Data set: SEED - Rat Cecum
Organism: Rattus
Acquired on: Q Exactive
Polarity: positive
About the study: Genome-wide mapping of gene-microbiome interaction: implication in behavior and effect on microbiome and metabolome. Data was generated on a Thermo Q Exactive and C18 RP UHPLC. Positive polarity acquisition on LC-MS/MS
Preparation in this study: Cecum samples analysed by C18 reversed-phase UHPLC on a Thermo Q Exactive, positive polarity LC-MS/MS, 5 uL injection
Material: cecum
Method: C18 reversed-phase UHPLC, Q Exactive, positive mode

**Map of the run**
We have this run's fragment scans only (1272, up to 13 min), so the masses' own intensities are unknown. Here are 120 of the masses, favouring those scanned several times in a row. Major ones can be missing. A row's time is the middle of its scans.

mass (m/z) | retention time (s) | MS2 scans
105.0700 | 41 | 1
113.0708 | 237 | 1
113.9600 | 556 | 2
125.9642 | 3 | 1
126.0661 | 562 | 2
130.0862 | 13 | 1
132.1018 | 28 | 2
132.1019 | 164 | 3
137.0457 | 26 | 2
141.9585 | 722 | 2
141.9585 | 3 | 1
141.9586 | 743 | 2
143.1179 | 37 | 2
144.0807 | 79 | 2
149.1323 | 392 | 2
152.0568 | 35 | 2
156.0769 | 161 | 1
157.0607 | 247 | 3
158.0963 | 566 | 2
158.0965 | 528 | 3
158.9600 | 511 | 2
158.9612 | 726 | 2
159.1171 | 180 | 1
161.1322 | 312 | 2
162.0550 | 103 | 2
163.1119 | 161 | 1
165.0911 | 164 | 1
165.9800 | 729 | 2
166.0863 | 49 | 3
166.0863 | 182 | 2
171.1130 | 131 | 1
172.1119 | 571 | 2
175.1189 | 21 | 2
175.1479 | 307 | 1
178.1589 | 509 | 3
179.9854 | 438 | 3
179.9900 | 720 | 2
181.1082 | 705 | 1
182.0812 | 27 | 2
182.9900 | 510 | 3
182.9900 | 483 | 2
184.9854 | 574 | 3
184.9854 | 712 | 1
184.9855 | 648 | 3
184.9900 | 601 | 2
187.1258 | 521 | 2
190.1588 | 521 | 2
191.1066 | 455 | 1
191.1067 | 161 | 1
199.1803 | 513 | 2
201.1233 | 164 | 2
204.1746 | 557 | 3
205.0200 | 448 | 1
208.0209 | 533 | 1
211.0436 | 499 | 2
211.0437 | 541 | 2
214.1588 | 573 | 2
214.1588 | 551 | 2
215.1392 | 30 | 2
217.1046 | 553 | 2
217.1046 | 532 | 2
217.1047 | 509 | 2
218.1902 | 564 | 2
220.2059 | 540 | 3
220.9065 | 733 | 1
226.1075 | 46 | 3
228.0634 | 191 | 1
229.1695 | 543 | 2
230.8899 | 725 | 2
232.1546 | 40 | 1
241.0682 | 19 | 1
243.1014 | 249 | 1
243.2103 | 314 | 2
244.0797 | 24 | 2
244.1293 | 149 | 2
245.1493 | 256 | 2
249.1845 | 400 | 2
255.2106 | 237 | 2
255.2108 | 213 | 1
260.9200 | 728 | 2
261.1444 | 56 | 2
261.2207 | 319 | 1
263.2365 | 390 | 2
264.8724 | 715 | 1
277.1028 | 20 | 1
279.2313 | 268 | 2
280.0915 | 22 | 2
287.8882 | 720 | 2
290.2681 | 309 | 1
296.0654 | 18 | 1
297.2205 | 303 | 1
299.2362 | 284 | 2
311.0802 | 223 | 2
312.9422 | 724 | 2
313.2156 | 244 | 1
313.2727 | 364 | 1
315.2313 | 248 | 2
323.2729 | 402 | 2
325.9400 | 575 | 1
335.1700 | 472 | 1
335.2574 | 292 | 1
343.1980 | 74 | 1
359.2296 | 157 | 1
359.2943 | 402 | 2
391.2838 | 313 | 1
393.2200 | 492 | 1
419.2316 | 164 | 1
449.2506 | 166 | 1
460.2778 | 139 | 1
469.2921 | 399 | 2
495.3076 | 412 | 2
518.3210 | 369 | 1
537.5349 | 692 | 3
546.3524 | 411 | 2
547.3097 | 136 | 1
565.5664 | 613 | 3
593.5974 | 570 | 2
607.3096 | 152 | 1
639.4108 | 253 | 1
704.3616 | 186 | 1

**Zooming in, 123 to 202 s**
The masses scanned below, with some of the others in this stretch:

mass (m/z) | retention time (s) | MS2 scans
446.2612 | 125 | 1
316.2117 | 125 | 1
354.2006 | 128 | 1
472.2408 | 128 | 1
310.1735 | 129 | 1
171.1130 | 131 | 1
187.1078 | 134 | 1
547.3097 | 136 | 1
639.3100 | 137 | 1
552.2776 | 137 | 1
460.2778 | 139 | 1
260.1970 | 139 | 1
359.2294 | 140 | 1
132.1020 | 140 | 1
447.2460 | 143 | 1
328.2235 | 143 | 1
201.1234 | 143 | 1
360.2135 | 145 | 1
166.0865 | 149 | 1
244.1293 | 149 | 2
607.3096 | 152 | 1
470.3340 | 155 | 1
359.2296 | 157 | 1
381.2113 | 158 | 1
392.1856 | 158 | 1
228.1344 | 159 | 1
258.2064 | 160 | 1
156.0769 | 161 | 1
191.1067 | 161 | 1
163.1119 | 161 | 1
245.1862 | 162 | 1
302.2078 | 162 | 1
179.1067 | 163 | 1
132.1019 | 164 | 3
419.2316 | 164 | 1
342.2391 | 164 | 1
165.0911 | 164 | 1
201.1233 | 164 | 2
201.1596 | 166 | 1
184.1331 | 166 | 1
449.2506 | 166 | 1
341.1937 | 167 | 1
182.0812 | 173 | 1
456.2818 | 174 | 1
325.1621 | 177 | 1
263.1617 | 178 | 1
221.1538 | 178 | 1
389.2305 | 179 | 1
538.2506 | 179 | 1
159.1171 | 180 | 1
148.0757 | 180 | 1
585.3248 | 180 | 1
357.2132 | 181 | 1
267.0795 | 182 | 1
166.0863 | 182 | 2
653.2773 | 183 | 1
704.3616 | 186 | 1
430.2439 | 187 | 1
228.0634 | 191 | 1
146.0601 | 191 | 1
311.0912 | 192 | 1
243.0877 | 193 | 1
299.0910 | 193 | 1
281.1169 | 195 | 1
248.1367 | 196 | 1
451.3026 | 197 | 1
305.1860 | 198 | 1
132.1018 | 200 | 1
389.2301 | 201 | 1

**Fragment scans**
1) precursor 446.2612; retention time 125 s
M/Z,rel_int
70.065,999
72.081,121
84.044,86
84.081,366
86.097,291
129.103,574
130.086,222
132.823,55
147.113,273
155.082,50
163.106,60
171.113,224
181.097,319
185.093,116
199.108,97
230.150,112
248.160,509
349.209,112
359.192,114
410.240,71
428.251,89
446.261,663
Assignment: C19H36N5O7+; most likely C19H35N5O7 as [M+H]+. No structure assigned. Estimated probability 1.00.
Fragment ions: 70.065 C4H8N+ | 72.081 C4H10N+ | 84.044 C4H6NO+ | 84.081 C5H10N+ | 86.097 C5H12N+ | 129.103 C6H13N2O+ | 130.086 C6H12NO2+ | 147.113 C6H15N2O2+ | 155.082 C7H11N2O2+ | 171.113 C8H15N2O2+ | 181.097 C9H13N2O2+ | 185.093 C8H13N2O3+ | 199.108 C9H15N2O3+ | 230.150 C10H20N3O3+ | 248.160 C10H22N3O4+ | 359.192 C15H27N4O6+ | 410.240 C19H32N5O5+ | 428.251 C19H34N5O6+ | 446.261 precursor
Possible structures for C19H35N5O7 [M+H]+ (probability): CC(O)C(NC(=O)C1CCCN1)C(=O)NC(C(=O)NC(CCCCN)C(=O)O)C(C)O (in silico), p=0.22 | something else, p=0.78

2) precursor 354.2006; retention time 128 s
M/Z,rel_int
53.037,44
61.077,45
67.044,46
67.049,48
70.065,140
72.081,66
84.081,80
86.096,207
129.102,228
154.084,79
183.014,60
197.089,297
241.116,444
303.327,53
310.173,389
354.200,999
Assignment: C15H29N3NaO5+; most likely C15H29N3O5 as [M+Na]+. No structure assigned. Estimated probability 0.93.
Fragment ions: 70.065 C4H8N+ | 72.081 C4H10N+ | 84.081 C5H10N+ | 86.096 C5H12N+ | 129.102 C6H13N2O+ | 154.084 C6H13NNaO2+ | 197.089 C7H14N2NaO3+ | 241.116 C9H18N2NaO4+ | 310.173 C13H25N3NaO4+ | 354.200 precursor
Possible structures for C15H29N3O5 [M+Na]+ (probability): Thr-Val-Leu, CC(C)CC(NC(=O)C(NC(=O)C(N)C(C)O)C(C)C)C(=O)O, p=0.08 | Thr-Val-Ile, CCC(C)C(NC(=O)C(NC(=O)C(N)C(C)O)C(C)C)C(=O)O, p=0.04 | something else, p=0.88

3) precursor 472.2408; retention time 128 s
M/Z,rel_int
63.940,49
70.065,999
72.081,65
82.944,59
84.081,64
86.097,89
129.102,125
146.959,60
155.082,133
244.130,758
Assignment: Composition C20H34N5O8+; not identified further. Estimated probability 0.95.
Fragment ions: 70.065 C4H8N+ | 72.081 C4H10N+ | 84.081 C5H10N+ | 86.097 C5H12N+ | 129.102 C6H13N2O+ | 155.082 C7H11N2O2+ | 244.130 C10H18N3O4+

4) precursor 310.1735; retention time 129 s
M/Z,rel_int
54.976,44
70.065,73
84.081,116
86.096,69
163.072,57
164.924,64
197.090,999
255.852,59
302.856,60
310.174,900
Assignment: C13H25N3NaO4+; most likely C13H25N3O4 as [M+Na]+. No structure assigned. Estimated probability 0.95.
Fragment ions: 70.065 C4H8N+ | 84.081 C5H10N+ | 86.096 C5H12N+ | 163.072 C8H12NaO2+ | 197.090 C7H14N2NaO3+ | 310.174 precursor

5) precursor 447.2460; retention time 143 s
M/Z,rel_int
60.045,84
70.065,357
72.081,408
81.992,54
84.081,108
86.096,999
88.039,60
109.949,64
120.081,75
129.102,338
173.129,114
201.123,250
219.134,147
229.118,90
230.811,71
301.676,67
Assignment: C19H35N4O8+; most likely C19H34N4O8 as [M+H]+. No structure assigned. Estimated probability 0.91.
Fragment ions: 60.045 C2H6NO+ | 70.065 C4H8N+ | 72.081 C4H10N+ | 81.992 C3NO2+ | 84.081 C5H10N+ | 86.096 C5H12N+ | 88.039 C3H6NO2+ | 120.081 C8H10N+ | 129.102 C6H13N2O+ | 173.129 C8H17N2O2+ | 201.123 C9H17N2O3+ | 219.134 C9H19N2O4+ | 229.118 C10H17N2O4+
Possible structures for C19H34N4O8 [M+H]+ (probability): CCC(C)C(NC(=O)C(CO)NC(=O)C(CC(=O)O)NC(=O)C(N)CC(C)C)C(=O)O (in silico), p=0.08 | CC(C)CC(N)C(=O)NC(CC(=O)O)C(=O)NC(CO)C(=O)NC(CC(C)C)C(=O)O (in silico), p=0.04 | something else, p=0.88

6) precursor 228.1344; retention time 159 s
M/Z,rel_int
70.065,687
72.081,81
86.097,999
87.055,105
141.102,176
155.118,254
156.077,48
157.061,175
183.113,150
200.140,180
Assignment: Composition C10H18N3O3+; not identified further. Another ion of the same compound would help confirm this. Estimated probability 0.93.
Fragment ions: 70.065 C4H8N+ | 72.081 C4H10N+ | 86.097 C5H12N+ | 87.055 C3H7N2O+ | 141.102 C7H13N2O+ | 155.118 C8H15N2O+ | 156.077 C6H10N3O2+ | 157.061 C6H9N2O3+ | 183.113 C9H15N2O2+ | 200.140 C9H18N3O2+

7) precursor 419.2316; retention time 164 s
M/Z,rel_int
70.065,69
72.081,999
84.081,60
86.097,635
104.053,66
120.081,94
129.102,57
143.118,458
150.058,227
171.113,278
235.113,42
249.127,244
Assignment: C18H35N4O5S+; most likely C18H34N4O5S as [M+H]+. No structure assigned. Estimated probability 0.95.
Fragment ions: 70.065 C4H8N+ | 72.081 C4H10N+ | 84.081 C5H10N+ | 86.097 C5H12N+ | 104.053 C4H10NS+ | 120.081 C8H10N+ | 129.102 C6H13N2O+ | 143.118 C7H15N2O+ | 150.058 C5H12NO2S+ | 171.113 C8H15N2O2+ | 249.127 C10H21N2O3S+
Possible structures for C18H34N4O5S [M+H]+ (probability): CCC(C)C(NC(=O)CN)C(=O)NC(C(=O)NC(CCSC)C(=O)O)C(C)C (in silico), p=0.19 | something else, p=0.81

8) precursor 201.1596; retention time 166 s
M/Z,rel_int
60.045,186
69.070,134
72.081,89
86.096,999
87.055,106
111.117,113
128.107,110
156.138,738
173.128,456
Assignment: Composition C10H21N2O2+; not identified further. Estimated probability 0.98.
Fragment ions: 60.045 C2H6NO+ | 69.070 C5H9+ | 72.081 C4H10N+ | 86.096 C5H12N+ | 87.055 C3H7N2O+ | 111.117 C8H15+ | 128.107 C7H14NO+ | 156.138 C9H18NO+ | 173.128 C8H17N2O2+

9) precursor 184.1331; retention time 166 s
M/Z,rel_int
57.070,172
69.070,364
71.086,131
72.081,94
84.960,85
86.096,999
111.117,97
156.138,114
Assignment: Composition C10H18NO2+; not identified further. Estimated probability 1.00.
Fragment ions: 57.070 C4H9+ | 69.070 C5H9+ | 71.086 C5H11+ | 72.081 C4H10N+ | 86.096 C5H12N+ | 111.117 C8H15+ | 156.138 C9H18NO+

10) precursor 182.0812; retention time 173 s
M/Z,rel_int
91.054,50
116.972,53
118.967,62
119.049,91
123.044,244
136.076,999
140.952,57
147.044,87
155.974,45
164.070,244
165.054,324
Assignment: Neutral formula C9H11NO3 ([M+H]+); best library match Tyrosine, SMILES NC(Cc1ccc(O)cc1)C(=O)O.
Fragment ions: 91.054 C7H7+ | 119.049 C8H7O+ | 123.044 C7H7O2+ | 136.076 C8H10NO+ | 147.044 C9H7O2+ | 165.054 C9H9O3+

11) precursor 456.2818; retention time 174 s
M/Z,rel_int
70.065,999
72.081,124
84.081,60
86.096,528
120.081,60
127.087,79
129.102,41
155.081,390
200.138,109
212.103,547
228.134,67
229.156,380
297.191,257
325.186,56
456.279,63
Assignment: C21H38N5O6+; most likely C21H37N5O6 as [M+H]+. No structure assigned. Estimated probability 0.98.
Fragment ions: 70.065 C4H8N+ | 72.081 C4H10N+ | 84.081 C5H10N+ | 86.096 C5H12N+ | 120.081 C8H10N+ | 127.087 C6H11N2O+ | 129.102 C6H13N2O+ | 155.081 C7H11N2O2+ | 212.103 C9H14N3O3+ | 228.134 C10H18N3O3+ | 229.156 C11H21N2O3+ | 297.191 C14H25N4O3+ | 325.186 C15H25N4O4+ | 456.279 precursor

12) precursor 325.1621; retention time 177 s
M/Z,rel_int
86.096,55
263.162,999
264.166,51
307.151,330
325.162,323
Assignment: C15H26NaO6+; most likely C15H26O6 as [M+Na]+. No structure assigned. Estimated probability 0.98.
Fragment ions: 263.162 C14H24NaO3+ | 307.151 C15H24NaO5+ | 325.162 precursor

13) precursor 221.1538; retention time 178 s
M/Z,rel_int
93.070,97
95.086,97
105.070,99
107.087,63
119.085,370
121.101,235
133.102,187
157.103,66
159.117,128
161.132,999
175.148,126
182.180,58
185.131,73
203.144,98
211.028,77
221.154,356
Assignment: Composition C14H21O2+; not identified further. Possibly formed in the source. Estimated probability 1.00.
Fragment ions: 93.070 C7H9+ | 95.086 C7H11+ | 105.070 C8H9+ | 119.085 C9H11+ | 121.101 C9H13+ | 133.102 C10H13+ | 159.117 C12H15+ | 161.132 C12H17+ | 175.148 C13H19+ | 203.144 C14H19O+ | 221.154 precursor

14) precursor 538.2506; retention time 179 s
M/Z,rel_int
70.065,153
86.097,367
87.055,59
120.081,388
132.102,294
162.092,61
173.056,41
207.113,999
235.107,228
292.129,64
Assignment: C24H36N5O9+; most likely C24H35N5O9 as [M+H]+. No structure assigned. Estimated probability 0.97.
Fragment ions: 70.065 C4H8N+ | 86.097 C5H12N+ | 87.055 C3H7N2O+ | 120.081 C8H10N+ | 132.102 C6H14NO2+ | 162.092 C10H12NO+ | 173.056 C6H9N2O4+ | 207.113 C11H15N2O2+ | 235.107 C12H15N2O3+ | 292.129 C14H18N3O4+
Possible structures for C24H35N5O9 [M+H]+ (probability): CC(C)CC(NC(=O)C(CC(=O)O)NC(=O)CNC(=O)C(Cc1ccccc1)NC(=O)C(N)CO)C(=O)O (in silico), p=0.10 | CCC(C)C(NC(=O)C(CC(=O)O)NC(=O)CNC(=O)C(Cc1ccccc1)NC(=O)C(N)CO)C(=O)O (in silico), p=0.03 | something else, p=0.87

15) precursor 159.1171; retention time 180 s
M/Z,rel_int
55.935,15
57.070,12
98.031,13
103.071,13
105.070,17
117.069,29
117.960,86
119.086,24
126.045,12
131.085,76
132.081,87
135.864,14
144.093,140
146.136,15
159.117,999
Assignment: Composition C12H15+; not identified further. Possibly formed in the source. Estimated probability 0.91.
Fragment ions: 57.070 C4H9+ | 105.070 C8H9+ | 117.069 C9H9+ | 119.086 C9H11+ | 131.085 C10H11+ | 144.093 C11H12+• | 159.117 precursor

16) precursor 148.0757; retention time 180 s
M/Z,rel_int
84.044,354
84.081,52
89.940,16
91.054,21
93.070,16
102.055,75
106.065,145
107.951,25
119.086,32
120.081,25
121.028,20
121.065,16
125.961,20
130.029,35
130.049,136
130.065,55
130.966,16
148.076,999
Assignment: Composition C9H10NO+; not identified further. Estimated probability 1.00.
Fragment ions: 84.044 C4H6NO+ | 91.054 C7H7+ | 93.070 C7H9+ | 106.065 C7H8N+ | 120.081 C8H10N+ | 121.065 C8H9O+ | 130.065 C9H8N+ | 148.076 precursor
Possible structures for C9H9NO [M+H]+ (probability): O=C1CCc2ccccc2N1, p=0.38 | 2,3-dihydro-1H-quinolin-4-one, O=C1CCNc2ccccc21, p=0.05 | something else, p=0.57

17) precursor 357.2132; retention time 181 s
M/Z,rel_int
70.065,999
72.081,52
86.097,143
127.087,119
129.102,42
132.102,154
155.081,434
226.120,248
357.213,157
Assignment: C16H29N4O5+; most likely C16H28N4O5 as [M+H]+. No structure assigned. Estimated probability 0.99.
Fragment ions: 70.065 C4H8N+ | 72.081 C4H10N+ | 86.097 C5H12N+ | 127.087 C6H11N2O+ | 129.102 C6H13N2O+ | 132.102 C6H14NO2+ | 155.081 C7H11N2O2+ | 357.213 precursor
Possible structures for C16H28N4O5 [M+H]+ (probability): CC(C)CC(NC(=O)C(C)NC(=O)CNC(=O)C1CCCN1)C(=O)O (in silico), p=0.12 | CCC(C)C(NC(=O)C(C)NC(=O)CNC(=O)C1CCCN1)C(=O)O (in silico), p=0.06 | something else, p=0.82

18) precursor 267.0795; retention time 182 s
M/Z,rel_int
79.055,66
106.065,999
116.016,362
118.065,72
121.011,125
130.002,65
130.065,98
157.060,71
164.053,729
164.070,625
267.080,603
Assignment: C12H15N2O3S+; most likely C12H14N2O3S as [M+H]+. No structure assigned. Estimated probability 0.92.
Fragment ions: 79.055 C6H7+ | 106.065 C7H8N+ | 116.016 C4H6NOS+ | 118.065 C8H8N+ | 121.011 C7H5S+ | 130.065 C9H8N+ | 157.060 C6H9N2O3+ | 164.053 C9H10NS+ | 164.070 C9H10NO2+ | 267.080 precursor
Possible structures for C12H14N2O3S [M+H]+ (probability): O=C(O)CNC(=O)C1CSC(c2ccccc2)N1 (in silico), p=0.20 | (2-aminoacetyl) 2-phenyl-1,3-thiazolidine-4-carboxylate, NCC(=O)OC(=O)C1CSC(c2ccccc2)N1, p=0.04 | something else, p=0.76

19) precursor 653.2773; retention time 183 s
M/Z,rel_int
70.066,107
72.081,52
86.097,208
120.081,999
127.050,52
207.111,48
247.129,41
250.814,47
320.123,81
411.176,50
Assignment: C28H41N6O12+; most likely C28H40N6O12 as [M+H]+. No structure assigned. Estimated probability 0.95.
Fragment ions: 70.066 C4H8N+ | 72.081 C4H10N+ | 86.097 C5H12N+ | 120.081 C8H10N+ | 127.050 C5H7N2O2+

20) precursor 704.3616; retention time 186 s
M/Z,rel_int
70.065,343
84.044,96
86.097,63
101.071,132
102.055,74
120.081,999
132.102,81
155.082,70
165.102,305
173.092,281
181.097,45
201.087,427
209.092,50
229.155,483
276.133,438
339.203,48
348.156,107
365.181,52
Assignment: Composition C33H50N7O10+; not identified further. Estimated probability 0.96. Likely class: Polypeptides.
Fragment ions: 70.065 C4H8N+ | 84.044 C4H6NO+ | 86.097 C5H12N+ | 101.071 C4H9N2O+ | 102.055 C4H8NO2+ | 120.081 C8H10N+ | 132.102 C6H14NO2+ | 155.082 C7H11N2O2+ | 165.102 C9H13N2O+ | 173.092 C7H13N2O3+ | 181.097 C9H13N2O2+ | 201.087 C8H13N2O4+ | 209.092 C10H13N2O3+ | 229.155 C11H21N2O3+ | 276.133 C14H18N3O3+ | 339.203 C16H27N4O4+

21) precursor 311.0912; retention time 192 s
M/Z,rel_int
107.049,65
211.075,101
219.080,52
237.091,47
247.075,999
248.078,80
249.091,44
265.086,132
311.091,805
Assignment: C18H15O5+; most likely C18H14O5 as [M+H]+. No structure assigned. Estimated probability 0.97.
Fragment ions: 107.049 C7H7O+ | 211.075 C14H11O2+ | 219.080 C16H11O+ | 237.091 C16H13O2+ | 247.075 C17H11O2+ | 249.091 C17H13O2+ | 265.086 C17H13O3+ | 311.091 precursor

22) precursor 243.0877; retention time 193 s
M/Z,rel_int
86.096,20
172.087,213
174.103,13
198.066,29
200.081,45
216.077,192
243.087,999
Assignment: Putatively lumichrome (C12H10N4O2, [M+H]+): c1c(C)c(C)cc2nc3c(O)nc(O)nc3nc12.
Fragment ions: 172.087 C10H10N3+ | 198.066 C11H8N3O+ | 200.081 C11H10N3O+ | 216.077 C11H10N3O2+ | 243.087 precursor

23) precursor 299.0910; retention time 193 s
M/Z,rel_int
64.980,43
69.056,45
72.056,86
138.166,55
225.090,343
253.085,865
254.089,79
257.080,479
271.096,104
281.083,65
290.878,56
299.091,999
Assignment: C17H15O5+; most likely C17H14O5 as [M+H]+. No structure assigned. Estimated probability 0.91.
Fragment ions: 225.090 C15H13O2+ | 253.085 C16H13O3+ | 257.080 C15H13O4+ | 271.096 C16H15O4+ | 299.091 precursor
Possible structures for C17H14O5 [M+H]+ (probability): Trichoflectin, CC=CC1=CC2=CC(=O)C3(C)OC(=O)C(C(C)=O)=C3C2=CO1, p=0.18 | 7-hydroxy-3-(4-methoxyphenyl)-7-methylisochromene-6,8-dione, COc1ccc(C2=CC3=CC(=O)C(C)(O)C(=O)C3=CO2)cc1, p=0.03 | something else, p=0.79

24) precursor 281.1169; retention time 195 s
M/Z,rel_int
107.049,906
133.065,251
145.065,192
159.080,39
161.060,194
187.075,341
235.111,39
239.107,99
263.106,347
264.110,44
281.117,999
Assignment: Composition C18H17O3+; not identified further. Estimated probability 1.00.
Fragment ions: 107.049 C7H7O+ | 133.065 C9H9O+ | 145.065 C10H9O+ | 159.080 C11H11O+ | 161.060 C10H9O2+ | 187.075 C12H11O2+ | 235.111 C17H15O+ | 239.107 C16H15O2+ | 263.106 C18H15O2+ | 281.117 precursor

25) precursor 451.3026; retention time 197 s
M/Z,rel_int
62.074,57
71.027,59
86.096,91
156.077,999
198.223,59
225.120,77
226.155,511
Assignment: Possibly a dimer of the ion at 226.155. Small ions: 156.077 C6H10N3O2+, 86.096 C5H12N+.

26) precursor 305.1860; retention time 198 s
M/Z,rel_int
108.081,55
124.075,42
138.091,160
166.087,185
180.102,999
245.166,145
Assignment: Composition C17H25N2O3+; not identified further. Estimated probability 0.98.
Fragment ions: 108.081 C7H10N+ | 124.075 C7H10NO+ | 138.091 C8H12NO+ | 166.087 C9H12NO2+ | 180.102 C10H14NO2+ | 245.166 C15H21N2O+

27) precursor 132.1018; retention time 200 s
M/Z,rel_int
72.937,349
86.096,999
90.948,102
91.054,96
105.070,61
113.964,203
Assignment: C6H14NO2+; most likely C6H13NO2 as [M+H]+. No structure assigned. Estimated probability 0.96. Likely class: Carboxylic acids and derivatives.
Fragment ions: 86.096 C5H12N+
Possible structures for C6H13NO2 [M+H]+ (probability): Isoleucine, CCC(C)C(N)C(=O)O, p=0.50 | Leucine, CC(C)CC(N)C(=O)O, p=0.06 | something else, p=0.44

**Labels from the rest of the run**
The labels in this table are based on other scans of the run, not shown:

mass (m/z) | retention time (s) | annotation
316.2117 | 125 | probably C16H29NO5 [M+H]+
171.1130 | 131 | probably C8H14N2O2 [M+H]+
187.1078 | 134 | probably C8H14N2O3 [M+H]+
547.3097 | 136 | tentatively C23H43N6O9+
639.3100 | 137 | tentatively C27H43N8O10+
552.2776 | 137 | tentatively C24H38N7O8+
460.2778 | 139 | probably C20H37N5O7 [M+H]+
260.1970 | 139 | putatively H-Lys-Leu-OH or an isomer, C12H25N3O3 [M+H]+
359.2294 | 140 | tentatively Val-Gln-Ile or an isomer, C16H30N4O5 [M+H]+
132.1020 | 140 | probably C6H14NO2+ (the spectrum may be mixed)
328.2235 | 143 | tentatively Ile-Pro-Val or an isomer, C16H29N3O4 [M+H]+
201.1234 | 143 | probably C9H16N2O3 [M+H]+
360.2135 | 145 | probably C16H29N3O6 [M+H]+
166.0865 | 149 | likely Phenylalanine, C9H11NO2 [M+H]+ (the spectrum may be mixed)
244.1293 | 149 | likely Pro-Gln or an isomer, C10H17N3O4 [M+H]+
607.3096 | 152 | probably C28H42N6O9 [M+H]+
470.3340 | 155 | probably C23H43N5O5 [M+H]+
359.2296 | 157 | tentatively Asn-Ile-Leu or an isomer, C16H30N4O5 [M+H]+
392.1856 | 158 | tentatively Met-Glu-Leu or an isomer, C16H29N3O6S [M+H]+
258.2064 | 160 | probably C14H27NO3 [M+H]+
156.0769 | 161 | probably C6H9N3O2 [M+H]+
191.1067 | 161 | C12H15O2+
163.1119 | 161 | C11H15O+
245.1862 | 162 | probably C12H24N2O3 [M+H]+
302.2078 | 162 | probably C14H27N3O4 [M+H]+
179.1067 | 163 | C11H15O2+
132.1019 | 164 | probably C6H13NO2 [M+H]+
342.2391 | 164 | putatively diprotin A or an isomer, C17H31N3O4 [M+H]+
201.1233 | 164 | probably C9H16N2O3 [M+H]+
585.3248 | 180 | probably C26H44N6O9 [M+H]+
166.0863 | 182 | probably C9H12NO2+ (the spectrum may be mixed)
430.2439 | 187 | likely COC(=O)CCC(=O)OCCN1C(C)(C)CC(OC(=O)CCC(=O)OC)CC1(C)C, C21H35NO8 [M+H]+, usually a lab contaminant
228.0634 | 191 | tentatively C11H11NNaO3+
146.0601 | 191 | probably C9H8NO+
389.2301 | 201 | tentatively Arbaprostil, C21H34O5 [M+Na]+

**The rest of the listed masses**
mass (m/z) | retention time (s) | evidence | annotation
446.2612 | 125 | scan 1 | probably C19H35N5O7 [M+H]+
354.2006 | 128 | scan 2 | probably C15H29N3O5 [M+Na]+
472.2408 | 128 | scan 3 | C20H34N5O8+
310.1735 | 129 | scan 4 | probably C13H25N3O4 [M+Na]+
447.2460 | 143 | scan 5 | probably C19H34N4O8 [M+H]+
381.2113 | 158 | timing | probably [M+Na]+ of the molecule that gives 359.2296 (tentatively Asn-Ile-Leu or an isomer)
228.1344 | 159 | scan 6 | probably C10H18N3O3+
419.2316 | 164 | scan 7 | probably C18H34N4O5S [M+H]+
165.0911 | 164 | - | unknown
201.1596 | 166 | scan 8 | C10H21N2O2+
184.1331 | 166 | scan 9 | C10H18NO2+
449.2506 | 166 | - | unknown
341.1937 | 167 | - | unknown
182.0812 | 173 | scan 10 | putatively Tyrosine, C9H11NO3 [M+H]+
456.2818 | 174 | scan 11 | probably C21H37N5O6 [M+H]+
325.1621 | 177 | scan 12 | probably C15H26O6 [M+Na]+
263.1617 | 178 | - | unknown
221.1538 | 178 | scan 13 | C14H21O2+
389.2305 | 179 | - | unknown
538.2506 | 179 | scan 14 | probably C24H35N5O9 [M+H]+
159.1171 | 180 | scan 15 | probably C12H15+
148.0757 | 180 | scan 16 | C9H10NO+
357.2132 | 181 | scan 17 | probably C16H28N4O5 [M+H]+
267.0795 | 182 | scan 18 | probably C12H14N2O3S [M+H]+
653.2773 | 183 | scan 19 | probably C28H40N6O12 [M+H]+
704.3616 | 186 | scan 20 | C33H50N7O10+
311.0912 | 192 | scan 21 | probably C18H14O5 [M+H]+
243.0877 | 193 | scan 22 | putatively lumichrome, C12H10N4O2 [M+H]+
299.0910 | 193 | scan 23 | probably C17H14O5 [M+H]+
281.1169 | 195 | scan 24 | C18H17O3+
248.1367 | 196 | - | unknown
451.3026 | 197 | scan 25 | unknown
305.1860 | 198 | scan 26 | C17H25N2O3+
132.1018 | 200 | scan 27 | probably C6H13NO2 [M+H]+

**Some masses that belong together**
- At 157 s, 2 masses probably come from one molecule, tentatively Asn-Ile-Leu or an isomer (C16H30N4O5): 359.2296 [M+H]+ and 381.2113 [M+Na]+.